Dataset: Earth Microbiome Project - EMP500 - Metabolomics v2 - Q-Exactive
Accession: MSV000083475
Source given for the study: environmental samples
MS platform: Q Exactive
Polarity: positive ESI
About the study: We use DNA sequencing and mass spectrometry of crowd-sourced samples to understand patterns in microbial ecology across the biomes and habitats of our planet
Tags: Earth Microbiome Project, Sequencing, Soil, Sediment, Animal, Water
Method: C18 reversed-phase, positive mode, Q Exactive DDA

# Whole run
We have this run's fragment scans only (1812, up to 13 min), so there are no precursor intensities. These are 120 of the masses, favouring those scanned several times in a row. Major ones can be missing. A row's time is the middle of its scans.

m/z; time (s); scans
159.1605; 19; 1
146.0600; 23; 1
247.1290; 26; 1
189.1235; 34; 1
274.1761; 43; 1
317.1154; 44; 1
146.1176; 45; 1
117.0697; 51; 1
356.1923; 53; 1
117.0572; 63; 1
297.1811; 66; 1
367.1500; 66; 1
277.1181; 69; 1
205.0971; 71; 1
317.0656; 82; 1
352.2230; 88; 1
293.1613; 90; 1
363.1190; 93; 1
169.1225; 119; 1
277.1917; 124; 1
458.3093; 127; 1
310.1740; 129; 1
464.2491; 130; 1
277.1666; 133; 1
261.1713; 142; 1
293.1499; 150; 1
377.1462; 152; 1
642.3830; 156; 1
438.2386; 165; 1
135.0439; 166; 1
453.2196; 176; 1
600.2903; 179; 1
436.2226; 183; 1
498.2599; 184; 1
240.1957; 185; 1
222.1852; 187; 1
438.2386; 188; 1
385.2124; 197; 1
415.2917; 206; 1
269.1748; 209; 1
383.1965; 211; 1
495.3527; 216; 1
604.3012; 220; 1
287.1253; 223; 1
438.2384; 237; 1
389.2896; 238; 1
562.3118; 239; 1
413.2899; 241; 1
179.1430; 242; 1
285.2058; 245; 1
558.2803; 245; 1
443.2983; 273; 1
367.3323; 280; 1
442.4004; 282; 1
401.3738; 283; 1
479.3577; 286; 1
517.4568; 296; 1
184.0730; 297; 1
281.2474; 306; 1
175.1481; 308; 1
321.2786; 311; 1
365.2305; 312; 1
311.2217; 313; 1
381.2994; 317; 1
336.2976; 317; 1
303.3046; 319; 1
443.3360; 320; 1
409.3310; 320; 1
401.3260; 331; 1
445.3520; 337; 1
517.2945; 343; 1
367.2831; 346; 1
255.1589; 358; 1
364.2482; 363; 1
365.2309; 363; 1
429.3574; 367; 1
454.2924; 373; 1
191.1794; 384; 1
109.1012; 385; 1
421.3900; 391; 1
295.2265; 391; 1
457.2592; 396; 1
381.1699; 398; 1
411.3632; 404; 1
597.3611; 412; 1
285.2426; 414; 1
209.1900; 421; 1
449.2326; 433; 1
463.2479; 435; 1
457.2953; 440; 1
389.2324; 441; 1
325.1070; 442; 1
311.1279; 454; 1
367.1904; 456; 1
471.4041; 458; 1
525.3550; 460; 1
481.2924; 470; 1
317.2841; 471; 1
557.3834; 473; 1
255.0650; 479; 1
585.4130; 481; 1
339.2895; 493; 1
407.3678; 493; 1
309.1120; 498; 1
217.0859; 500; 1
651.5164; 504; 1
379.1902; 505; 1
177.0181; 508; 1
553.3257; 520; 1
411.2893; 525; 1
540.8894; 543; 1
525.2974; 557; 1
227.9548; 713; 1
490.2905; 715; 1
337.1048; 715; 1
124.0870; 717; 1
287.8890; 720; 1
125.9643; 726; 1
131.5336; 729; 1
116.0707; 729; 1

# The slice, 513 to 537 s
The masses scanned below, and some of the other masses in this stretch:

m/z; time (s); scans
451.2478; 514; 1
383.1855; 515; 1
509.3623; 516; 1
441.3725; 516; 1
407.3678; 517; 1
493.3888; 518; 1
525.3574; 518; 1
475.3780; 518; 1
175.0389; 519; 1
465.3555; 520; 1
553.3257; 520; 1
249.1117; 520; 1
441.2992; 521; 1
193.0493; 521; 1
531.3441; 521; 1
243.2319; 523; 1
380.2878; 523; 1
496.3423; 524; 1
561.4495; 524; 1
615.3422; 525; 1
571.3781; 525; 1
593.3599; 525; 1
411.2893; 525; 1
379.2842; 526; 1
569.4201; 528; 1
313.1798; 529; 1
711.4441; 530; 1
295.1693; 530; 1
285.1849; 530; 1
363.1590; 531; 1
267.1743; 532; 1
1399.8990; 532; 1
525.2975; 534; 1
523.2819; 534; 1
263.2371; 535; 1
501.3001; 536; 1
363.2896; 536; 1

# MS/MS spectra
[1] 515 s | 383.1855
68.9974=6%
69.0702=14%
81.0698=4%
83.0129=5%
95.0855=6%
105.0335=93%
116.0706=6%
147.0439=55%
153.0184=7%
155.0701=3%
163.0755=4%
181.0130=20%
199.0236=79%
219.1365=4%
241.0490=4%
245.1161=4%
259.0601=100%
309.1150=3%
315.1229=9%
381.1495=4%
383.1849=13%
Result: Ion C23H27O5+, likely [M+H]+ of C23H26O5; structure open.
Assigned peaks: 68.9974 C3HO2+; 69.0702 C5H9+; 81.0698 C6H9+; 83.0129 C4H3O2+; 95.0855 C7H11+; 105.0335 C7H5O+; 147.0439 C9H7O2+; 153.0184 C7H5O4+; 163.0755 C10H11O2+; 181.0130 C8H5O5+; 259.0601 C14H11O5+; 315.1229 C18H19O5+ (loss of C5H8); 383.1849 C23H27O5+ precursor

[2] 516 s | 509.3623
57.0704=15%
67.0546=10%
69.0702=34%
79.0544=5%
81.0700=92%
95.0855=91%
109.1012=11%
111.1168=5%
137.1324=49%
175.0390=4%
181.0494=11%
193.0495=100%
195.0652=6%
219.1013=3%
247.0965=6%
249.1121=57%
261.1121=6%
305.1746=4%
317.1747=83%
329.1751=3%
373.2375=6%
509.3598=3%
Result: Tentative composition C33H49O4+.
Assigned peaks: 57.0704 C4H9+; 67.0546 C5H7+; 69.0702 C5H9+; 79.0544 C6H7+; 81.0700 C6H9+; 95.0855 C7H11+; 109.1012 C8H13+; 111.1168 C8H15+; 137.1324 C10H17+; 175.0390 C10H7O3+; 181.0494 C9H9O4+; 193.0495 C10H9O4+; 195.0652 C10H11O4+; 247.0965 C14H15O4+; 249.1121 C14H17O4+; 261.1121 C15H17O4+; 317.1747 C19H25O4+; 373.2375 C23H33O4+; 509.3598 C33H49O4+ precursor

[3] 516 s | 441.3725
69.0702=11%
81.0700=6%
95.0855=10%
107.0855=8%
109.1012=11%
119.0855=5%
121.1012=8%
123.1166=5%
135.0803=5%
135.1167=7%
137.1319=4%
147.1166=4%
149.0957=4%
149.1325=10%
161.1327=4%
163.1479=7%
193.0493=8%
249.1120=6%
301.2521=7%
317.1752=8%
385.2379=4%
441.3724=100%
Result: Ion C30H49O2+, likely [M+H]+ of C30H48O2; structure open.
Ranked candidates for C30H48O2 [M+H]+: 11-oxo-alpha-amyrin, CC1CCC2(C)CCC3(C)C(=CC(=O)C4C5(C)CCC(O)C(C)(C)C5CCC43C)C2C1C (26%); 11-oxo-beta-amyrin, CC1(C)CCC2(C)CCC3(C)C(=CC(=O)C4C5(C)CCC(O)C(C)(C)C5CCC43C)C2C1 (18%); 22-Hydoxy-2-hopen-1-one, CC(C)(O)C1CCC2(C)C1CCC1(C)C2CCC2C3(C)C(=O)C=CC(C)(C)C3CCC21C (3%); not listed (53%)
Assigned peaks: 69.0702 C5H9+; 81.0700 C6H9+; 95.0855 C7H11+; 107.0855 C8H11+; 109.1012 C8H13+; 119.0855 C9H11+; 135.0803 C9H11O+; 137.1319 C10H17+; 147.1166 C11H15+; 149.0957 C10H13O+; 149.1325 C11H17+; 161.1327 C12H17+; 163.1479 C12H19+; 301.2521 C21H33O+; 441.3724 C30H49O2+ precursor

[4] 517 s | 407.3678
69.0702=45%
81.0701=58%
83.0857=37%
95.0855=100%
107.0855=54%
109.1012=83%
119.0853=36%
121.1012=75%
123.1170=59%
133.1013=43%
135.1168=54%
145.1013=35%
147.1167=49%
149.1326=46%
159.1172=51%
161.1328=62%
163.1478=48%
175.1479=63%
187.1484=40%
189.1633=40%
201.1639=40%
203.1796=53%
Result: Ranked ion formulas (unconfirmed): C30H47+ 0.80. Under C30H47+: assigned ions: 203.1796 C15H23+, 201.1639 C15H21+, 189.1633 C14H21+, 187.1484 C14H19+, 175.1479 C13H19+, 163.1478 C12H19+, 161.1328 C12H17+, 159.1172 C12H15+, 149.1326 C11H17+, 147.1167 C11H15+, 145.1013 C11H13+, 119.0853 C9H11+, 109.1012 C8H13+, 107.0855 C8H11+, 95.0855 C7H11+, 83.0857 C6H11+, 81.0701 C6H9+, 69.0702 C5H9+.

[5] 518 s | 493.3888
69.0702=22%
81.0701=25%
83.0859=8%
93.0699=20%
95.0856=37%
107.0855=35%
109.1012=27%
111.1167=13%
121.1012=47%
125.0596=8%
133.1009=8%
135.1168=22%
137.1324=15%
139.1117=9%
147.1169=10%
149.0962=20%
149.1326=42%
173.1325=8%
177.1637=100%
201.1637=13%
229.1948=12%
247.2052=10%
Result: The ion is C30H53O5+.
Assigned peaks: 69.0702 C5H9+; 81.0701 C6H9+; 83.0859 C6H11+; 93.0699 C7H9+; 95.0856 C7H11+; 107.0855 C8H11+; 109.1012 C8H13+; 111.1167 C8H15+; 125.0596 C7H9O2+; 137.1324 C10H17+; 139.1117 C9H15O+; 147.1169 C11H15+; 149.0962 C10H13O+; 149.1326 C11H17+; 173.1325 C13H17+; 177.1637 C13H21+; 201.1637 C15H21+; 229.1948 C17H25+; 247.2052 C17H27O+

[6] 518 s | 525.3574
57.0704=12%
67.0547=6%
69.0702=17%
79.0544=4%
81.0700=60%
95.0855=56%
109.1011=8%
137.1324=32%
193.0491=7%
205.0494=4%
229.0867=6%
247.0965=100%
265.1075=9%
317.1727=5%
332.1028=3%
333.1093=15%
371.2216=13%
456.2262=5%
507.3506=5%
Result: Tentative composition C33H49O5+.
Assigned peaks: 57.0704 C4H9+; 67.0547 C5H7+; 69.0702 C5H9+; 81.0700 C6H9+; 95.0855 C7H11+; 109.1011 C8H13+; 137.1324 C10H17+; 193.0491 C10H9O4+; 229.0867 C14H13O3+; 247.0965 C14H15O4+; 265.1075 C14H17O5+; 371.2216 C23H31O4+

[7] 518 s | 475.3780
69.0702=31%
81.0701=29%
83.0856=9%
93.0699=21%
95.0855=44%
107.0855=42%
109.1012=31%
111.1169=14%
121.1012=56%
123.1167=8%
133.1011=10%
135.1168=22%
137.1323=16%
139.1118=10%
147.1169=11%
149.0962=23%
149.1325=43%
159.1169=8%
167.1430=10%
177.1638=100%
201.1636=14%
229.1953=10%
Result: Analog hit: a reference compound | CC(C(O)C=CC(C)(C)O)C1CCC2(C)C3C(=O)C=C4C(CCC(O)C4(C)C)C3(C)CCC12C | [M+H]+ | delta +2.0157 | +H2. So [M+H]+ of C30H50O4. Treat the relationship as a lead only.
Assigned peaks: 69.0702 C5H9+; 81.0701 C6H9+; 83.0856 C6H11+; 93.0699 C7H9+; 95.0855 C7H11+; 107.0855 C8H11+; 109.1012 C8H13+; 111.1169 C8H15+; 137.1323 C10H17+; 147.1169 C11H15+; 149.0962 C10H13O+; 149.1325 C11H17+; 159.1169 C12H15+; 177.1638 C13H21+; 201.1636 C15H21+

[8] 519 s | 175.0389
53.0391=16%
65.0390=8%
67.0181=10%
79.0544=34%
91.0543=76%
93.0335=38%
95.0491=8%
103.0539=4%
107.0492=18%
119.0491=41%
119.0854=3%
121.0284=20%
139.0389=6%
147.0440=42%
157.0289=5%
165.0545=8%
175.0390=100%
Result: The ion is C10H7O3+.
Assigned peaks: 67.0181 C4H3O+; 91.0543 C7H7+ (loss of C3O3); 93.0335 C6H5O+ (loss of C4H2O2); 103.0539 C8H7+ (loss of C2O3); 119.0491 C8H7O+ (loss of C2O2); 121.0284 C7H5O2+ (loss of C3H2O); 147.0440 C9H7O2+ (loss of CO); 175.0390 C10H7O3+ precursor

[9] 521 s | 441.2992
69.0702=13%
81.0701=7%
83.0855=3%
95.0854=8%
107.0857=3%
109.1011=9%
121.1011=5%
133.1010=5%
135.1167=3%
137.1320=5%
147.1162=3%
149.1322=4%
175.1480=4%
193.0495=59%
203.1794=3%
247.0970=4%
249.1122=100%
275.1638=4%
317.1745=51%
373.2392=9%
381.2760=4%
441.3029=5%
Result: Ion C28H41O4+, likely [M+H]+ of C28H40O4; structure open.
Ranked candidates for C28H40O4 [M+H]+: CC(=O)C1=C(O)C2(CC=C(C)C)CC(CC=C(C)C)C(C)(C)C(CC=C(C)C)(C1=O)C2=O (26%); COc1cc(CC=C(C)CCC=C(C)C)c(C(=O)O)c(O)c1CC=C(C)CCC=C(C)C (4%); CC(=O)Oc1c(CC=C(C)CCC=C(C)C)c(O)cc(O)c1CC=C(C)CCC=C(C)C (4%); CC(=O)c1c(O)c(CC=C(C)CCC=C(C)C)c(O)c(CC(C)=CCCC=C(C)C)c1O (4%); not listed (62%)
Assigned peaks: 69.0702 C5H9+; 81.0701 C6H9+; 95.0854 C7H11+; 109.1011 C8H13+; 137.1320 C10H17+; 149.1322 C11H17+; 193.0495 C10H9O4+; 249.1122 C14H17O4+; 275.1638 C17H23O3+; 317.1745 C19H25O4+; 441.3029 C28H41O4+ precursor

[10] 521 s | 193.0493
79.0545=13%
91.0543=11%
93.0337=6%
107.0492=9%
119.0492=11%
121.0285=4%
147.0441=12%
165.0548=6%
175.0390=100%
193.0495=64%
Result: The ion is C10H9O4+.
Assigned peaks: 79.0545 C6H7+; 91.0543 C7H7+; 93.0337 C6H5O+; 107.0492 C7H7O+ (loss of C3H2O3); 119.0492 C8H7O+ (loss of C2H2O3); 147.0441 C9H7O2+ (loss of CH2O2); 165.0548 C9H9O3+ (loss of CO); 175.0390 C10H7O3+ (loss of H2O); 193.0495 C10H9O4+ precursor

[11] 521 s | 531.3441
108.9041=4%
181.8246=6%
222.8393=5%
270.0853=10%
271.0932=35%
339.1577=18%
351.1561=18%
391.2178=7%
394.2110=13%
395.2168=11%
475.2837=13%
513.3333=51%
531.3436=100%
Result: Tentative composition C30H52KO5+. This ion alone may not settle the call.
Assigned peaks: 339.1577 C16H28KO5+; 351.1561 C17H28KO5+; 513.3333 C30H50KO4+ (loss of H2O); 531.3436 C30H52KO5+ precursor

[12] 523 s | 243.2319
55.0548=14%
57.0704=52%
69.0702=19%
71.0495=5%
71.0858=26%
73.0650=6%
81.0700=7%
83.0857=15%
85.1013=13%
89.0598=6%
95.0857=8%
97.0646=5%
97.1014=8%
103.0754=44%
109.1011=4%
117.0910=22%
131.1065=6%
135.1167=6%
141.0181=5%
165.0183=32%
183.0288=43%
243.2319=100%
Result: Ion C15H31O2+, likely [M+H]+ of C15H30O2; structure open. Class: Fatty Acyls.
Assigned peaks: 55.0548 C4H7+; 57.0704 C4H9+; 69.0702 C5H9+; 71.0495 C4H7O+; 71.0858 C5H11+; 73.0650 C4H9O+; 81.0700 C6H9+; 83.0857 C6H11+; 85.1013 C6H13+; 95.0857 C7H11+; 97.0646 C6H9O+; 97.1014 C7H13+; 103.0754 C5H11O2+; 109.1011 C8H13+; 117.0910 C6H13O2+; 131.1065 C7H15O2+; 243.2319 C15H31O2+ precursor

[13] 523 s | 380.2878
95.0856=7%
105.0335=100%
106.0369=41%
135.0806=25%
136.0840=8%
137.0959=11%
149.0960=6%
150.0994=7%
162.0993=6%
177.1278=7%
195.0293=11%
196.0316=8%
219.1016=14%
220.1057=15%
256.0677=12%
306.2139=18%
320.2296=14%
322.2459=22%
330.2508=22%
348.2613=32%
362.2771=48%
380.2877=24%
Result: Precursor loses H2O to 362.2771, CH4O to 348.2613. By mass alone: 149.0960 C10H13O+, 137.0959 C9H13O+, 135.0806 C9H11O+, 95.0856 C7H11+.

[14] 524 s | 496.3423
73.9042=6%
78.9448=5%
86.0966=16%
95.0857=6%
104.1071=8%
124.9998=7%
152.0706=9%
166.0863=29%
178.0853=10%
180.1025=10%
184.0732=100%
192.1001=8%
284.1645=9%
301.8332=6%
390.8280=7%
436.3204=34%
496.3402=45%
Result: Precursor loses C2H4O2 to 436.3204. Ranked ion formulas (unconfirmed): C31H46NO4+ 0.82. The first would be C31H45NO4 as [M+H]+. Under C31H46NO4+: peaks explained: 436.3204 C29H42NO2+, 284.1645 C18H22NO2+, 180.1025 C10H14NO2+, 178.0853 C10H12NO2+, 166.0863 C9H12NO2+, 152.0706 C8H10NO2+, 104.1071 C5H14NO+, 95.0857 C7H11+, 86.0966 C5H12N+.

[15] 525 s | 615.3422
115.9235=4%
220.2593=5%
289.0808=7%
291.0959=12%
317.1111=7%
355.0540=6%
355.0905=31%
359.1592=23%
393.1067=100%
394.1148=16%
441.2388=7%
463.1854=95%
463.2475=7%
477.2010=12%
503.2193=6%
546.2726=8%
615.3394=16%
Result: Tentative composition C37H47N2O6+.
Assigned peaks: 359.1592 C19H23N2O5+; 394.1148 C21H18N2O6+•; 441.2388 C25H33N2O5+; 463.1854 C26H27N2O6+; 463.2475 C29H35O5+; 477.2010 C27H29N2O6+; 503.2193 C29H31N2O6+; 615.3394 C37H47N2O6+ precursor

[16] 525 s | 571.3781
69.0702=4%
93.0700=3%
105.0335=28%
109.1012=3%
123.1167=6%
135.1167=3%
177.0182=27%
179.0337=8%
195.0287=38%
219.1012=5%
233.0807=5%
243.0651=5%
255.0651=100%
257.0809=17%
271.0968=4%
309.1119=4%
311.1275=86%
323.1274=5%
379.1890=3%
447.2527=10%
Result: The ion is C38H51O4+.
Assigned peaks: 105.0335 C7H5O+; 177.0182 C9H5O4+; 179.0337 C9H7O4+; 219.1012 C13H15O3+; 233.0807 C13H13O4+; 243.0651 C14H11O4+; 255.0651 C15H11O4+; 257.0809 C15H13O4+; 309.1119 C19H17O4+; 311.1275 C19H19O4+; 323.1274 C20H19O4+; 447.2527 C29H35O4+

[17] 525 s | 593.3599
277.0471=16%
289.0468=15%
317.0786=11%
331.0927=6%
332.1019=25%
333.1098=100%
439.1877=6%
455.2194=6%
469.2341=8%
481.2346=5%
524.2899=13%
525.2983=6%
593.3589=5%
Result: Ion C38H50NaO4+, likely [M+Na]+ of C38H50O4; structure open.
Ranked candidates for C38H50O4 [M+Na]+: 13,14-didehydoxyisogarcinol, CC(C)=CCC1CC23CC(CC=C(C)C)C(C)(C)C(CC=C(C)C)(C(=O)C(C(=O)c4ccccc4)=C2OC1(C)C)C3=O (6%); CC(C)=CCCC1(C)C(CC=C(C)C)CC2(CC=C(C)C)C(=O)C(CC=C(C)C)=C(O)C1(C(=O)c1ccccc1)C2=O (in silico) (6%); CC(C)=CCCC1(C)C(CC=C(C)C)CC2(CC=C(C)C)C(=O)C1(CC=C(C)C)C(=O)C(C(=O)c1ccccc1)=C2O (6%); not listed (82%)
Assigned peaks: 277.0471 C15H10NaO4+; 289.0468 C16H10NaO4+; 317.0786 C18H14NaO4+; 332.1019 C19H17NaO4+•; 333.1098 C19H18NaO4+; 439.1877 C27H28NaO4+; 455.2194 C28H32NaO4+; 469.2341 C29H34NaO4+; 481.2346 C30H34NaO4+; 524.2899 C33H41NaO4+•; 525.2983 C33H42NaO4+ (loss of C5H8); 593.3589 C38H50NaO4+ precursor

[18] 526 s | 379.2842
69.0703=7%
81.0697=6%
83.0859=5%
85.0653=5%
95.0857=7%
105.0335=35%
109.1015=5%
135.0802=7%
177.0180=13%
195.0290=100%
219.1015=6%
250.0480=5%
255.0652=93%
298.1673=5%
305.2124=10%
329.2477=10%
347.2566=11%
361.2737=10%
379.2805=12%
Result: The ion is C23H39O4+. A better scan would help confirm this. Some main peaks are unassigned, so the spectrum may be mixed.

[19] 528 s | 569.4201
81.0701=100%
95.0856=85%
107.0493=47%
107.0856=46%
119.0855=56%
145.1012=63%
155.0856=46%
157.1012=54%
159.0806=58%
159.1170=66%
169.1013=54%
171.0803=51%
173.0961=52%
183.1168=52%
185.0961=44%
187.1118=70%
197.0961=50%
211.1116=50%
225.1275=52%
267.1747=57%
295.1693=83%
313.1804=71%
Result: The ion is C36H57O5+.
Assigned peaks: 81.0701 C6H9+; 95.0856 C7H11+; 107.0493 C7H7O+; 107.0856 C8H11+; 119.0855 C9H11+; 145.1012 C11H13+; 155.0856 C12H11+; 157.1012 C12H13+; 159.0806 C11H11O+; 159.1170 C12H15+; 169.1013 C13H13+; 171.0803 C12H11O+; 173.0961 C12H13O+; 183.1168 C14H15+; 185.0961 C13H13O+; 187.1118 C13H15O+; 197.0961 C14H13O+; 211.1116 C15H15O+; 225.1275 C16H17O+; 267.1747 C19H23O+; 295.1693 C20H23O2+; 313.1804 C20H25O3+

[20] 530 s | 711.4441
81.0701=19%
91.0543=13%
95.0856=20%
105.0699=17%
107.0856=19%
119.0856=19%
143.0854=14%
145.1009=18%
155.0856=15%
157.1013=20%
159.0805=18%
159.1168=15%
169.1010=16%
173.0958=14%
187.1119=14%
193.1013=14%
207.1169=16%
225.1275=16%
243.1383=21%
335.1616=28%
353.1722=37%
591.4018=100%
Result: Ranked ion formulas (unconfirmed): C35H68O12P+ 0.69; C40H64NaO9+ 0.25. The first would be C35H67O12P as [M+H]+. Under C35H68O12P+: fragment formulas: 591.4018 C31H60O8P+, 353.1722 C15H30O7P+, 335.1616 C15H28O6P+, 243.1383 C16H19O2+, 225.1275 C16H17O+, 207.1169 C16H15+, 193.1013 C15H13+, 187.1119 C13H15O+, 173.0958 C12H13O+, 169.1010 C13H13+, 159.1168 C12H15+, 159.0805 C11H11O+, 157.1013 C12H13+, 155.0856 C12H11+, 145.1009 C11H13+, 143.0854 C11H11+, 119.0856 C9H11+, 107.0856 C8H11+, 105.0699 C8H9+, 95.0856 C7H11+, 91.0543 C7H7+, 81.0701 C6H9+.

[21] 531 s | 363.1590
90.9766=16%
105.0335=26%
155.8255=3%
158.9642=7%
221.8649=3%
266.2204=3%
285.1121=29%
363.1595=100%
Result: Tentative composition C23H23O4+.
Assigned peaks: 105.0335 C7H5O+; 285.1121 C17H17O4+ (loss of C6H6); 363.1595 C23H23O4+ precursor

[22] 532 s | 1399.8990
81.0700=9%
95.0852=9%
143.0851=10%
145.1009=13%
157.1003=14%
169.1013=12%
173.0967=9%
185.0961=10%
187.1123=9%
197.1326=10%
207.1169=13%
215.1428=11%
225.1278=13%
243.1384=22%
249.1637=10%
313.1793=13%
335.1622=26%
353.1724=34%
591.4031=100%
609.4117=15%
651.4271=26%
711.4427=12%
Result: By mass alone: 169.1013 C13H13+, 145.1009 C11H13+, 143.0851 C11H11+, 95.0852 C7H11+, 81.0700 C6H9+.

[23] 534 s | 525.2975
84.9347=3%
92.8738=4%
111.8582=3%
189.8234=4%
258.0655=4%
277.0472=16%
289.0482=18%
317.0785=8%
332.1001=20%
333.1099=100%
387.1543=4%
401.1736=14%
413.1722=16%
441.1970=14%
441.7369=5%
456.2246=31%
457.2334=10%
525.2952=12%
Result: Ion C33H42NaO4+, likely [M+Na]+ of C33H42O4; structure open.
Assigned peaks: 277.0472 C15H10NaO4+; 317.0785 C18H14NaO4+; 333.1099 C19H18NaO4+; 413.1722 C25H26NaO4+; 525.2952 C33H42NaO4+ precursor

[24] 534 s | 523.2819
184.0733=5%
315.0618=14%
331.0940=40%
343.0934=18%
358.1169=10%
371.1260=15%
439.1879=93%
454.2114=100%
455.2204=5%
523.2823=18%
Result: Ion C33H40NaO4+, likely [M+Na]+ of C33H40O4; structure open.
Ranked candidates for C33H40O4 [M+Na]+: CC(C)=CCC1CC2(CC=C(C)C)C(=O)C3=C(OC(C)(C)C=C3)C(C(=O)c3ccccc3)(C2=O)C1(C)C (9%); CC(C)=CCCC(C)=CCC1(CC=C(C)C)C(O)=C(C(=O)c2ccccc2)C(=O)C2=C1OC(C)(C)C=C2 (in silico) (7%); C=C(C)C1CC23CC(CC=C(C)C)C(C)(C)C(CC=C(C)C)(C(=O)C(C(=O)c4ccccc4)=C2O1)C3=O (4%); CC(C)=CCC1CC2(CC=C(C)C)C(=O)c3c(oc4ccccc4c3=O)C(CC=C(C)C)(C2=O)C1(C)C (in silico) (3%); not listed (77%)
Assigned peaks: 315.0618 C18H12NaO4+; 331.0940 C19H16NaO4+; 343.0934 C20H16NaO4+; 371.1260 C22H20NaO4+; 439.1879 C27H28NaO4+ (loss of C6H12); 454.2114 C28H31NaO4+•; 455.2204 C28H32NaO4+ (loss of C5H8); 523.2823 C33H40NaO4+ precursor

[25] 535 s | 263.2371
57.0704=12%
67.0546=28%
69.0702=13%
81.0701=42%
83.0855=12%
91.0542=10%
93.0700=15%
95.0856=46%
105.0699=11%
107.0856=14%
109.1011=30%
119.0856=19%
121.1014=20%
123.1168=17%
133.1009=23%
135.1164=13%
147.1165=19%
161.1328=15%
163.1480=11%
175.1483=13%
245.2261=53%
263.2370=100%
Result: The ion is C18H31O+. Class: Fatty Acyls.
Assigned peaks: 57.0704 C4H9+; 67.0546 C5H7+; 69.0702 C5H9+; 81.0701 C6H9+; 83.0855 C6H11+; 91.0542 C7H7+; 93.0700 C7H9+; 95.0856 C7H11+; 105.0699 C8H9+; 107.0856 C8H11+; 109.1011 C8H13+; 119.0856 C9H11+; 147.1165 C11H15+; 161.1328 C12H17+; 163.1480 C12H19+; 175.1483 C13H19+ (loss of C5H12O); 245.2261 C18H29+ (loss of H2O); 263.2370 C18H31O+ precursor

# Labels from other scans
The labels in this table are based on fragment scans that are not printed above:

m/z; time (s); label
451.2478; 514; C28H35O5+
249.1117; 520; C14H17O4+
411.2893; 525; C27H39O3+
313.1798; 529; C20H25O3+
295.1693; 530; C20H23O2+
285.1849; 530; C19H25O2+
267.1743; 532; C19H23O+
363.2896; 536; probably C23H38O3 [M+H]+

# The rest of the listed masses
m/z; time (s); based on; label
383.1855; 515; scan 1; probably C23H26O5 [M+H]+
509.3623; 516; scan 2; tentatively C33H49O4+
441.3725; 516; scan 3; probably C30H48O2 [M+H]+
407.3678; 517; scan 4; not assigned
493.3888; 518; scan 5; C30H53O5+
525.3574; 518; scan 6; tentatively C33H49O5+
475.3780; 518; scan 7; probably C30H50O4 [M+H]+
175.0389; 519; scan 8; C10H7O3+
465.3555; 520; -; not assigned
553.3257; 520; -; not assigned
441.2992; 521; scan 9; probably C28H40O4 [M+H]+
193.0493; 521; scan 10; C10H9O4+
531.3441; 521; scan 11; tentatively C30H52KO5+
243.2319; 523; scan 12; probably C15H30O2 [M+H]+
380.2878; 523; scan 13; not assigned
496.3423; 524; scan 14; not assigned
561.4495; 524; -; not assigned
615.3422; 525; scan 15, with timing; tentatively C37H47N2O6+, though it may just be [M+2Na-H]+ of the molecule that gives 593.3599 (C38H50O4)
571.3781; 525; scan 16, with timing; probably [M+H]+ of the molecule that gives 593.3599 (C38H50O4)
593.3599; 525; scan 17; probably C38H50O4 [M+Na]+
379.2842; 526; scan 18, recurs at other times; probably C23H39O4+ (the spectrum may be mixed) (perhaps background, or a peak's tail)
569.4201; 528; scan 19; C36H57O5+
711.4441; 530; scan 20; not assigned
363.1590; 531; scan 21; tentatively C23H23O4+
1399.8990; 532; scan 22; not assigned
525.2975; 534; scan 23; probably C33H42O4 [M+Na]+
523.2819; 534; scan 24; probably C33H40O4 [M+Na]+
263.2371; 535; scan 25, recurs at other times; C18H31O+ (perhaps background, or a peak's tail)
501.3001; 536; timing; probably [M+H]+ of the molecule that gives 523.2819 (C33H40O4)

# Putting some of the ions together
- At 525 s, 2 masses probably come from one molecule, C38H50O4: 593.3599 [M+Na]+ and 571.3781 [M+H]+.
- At 534 s, 2 masses probably come from one molecule, C33H40O4: 523.2819 [M+Na]+ and 501.3001 [M+H]+.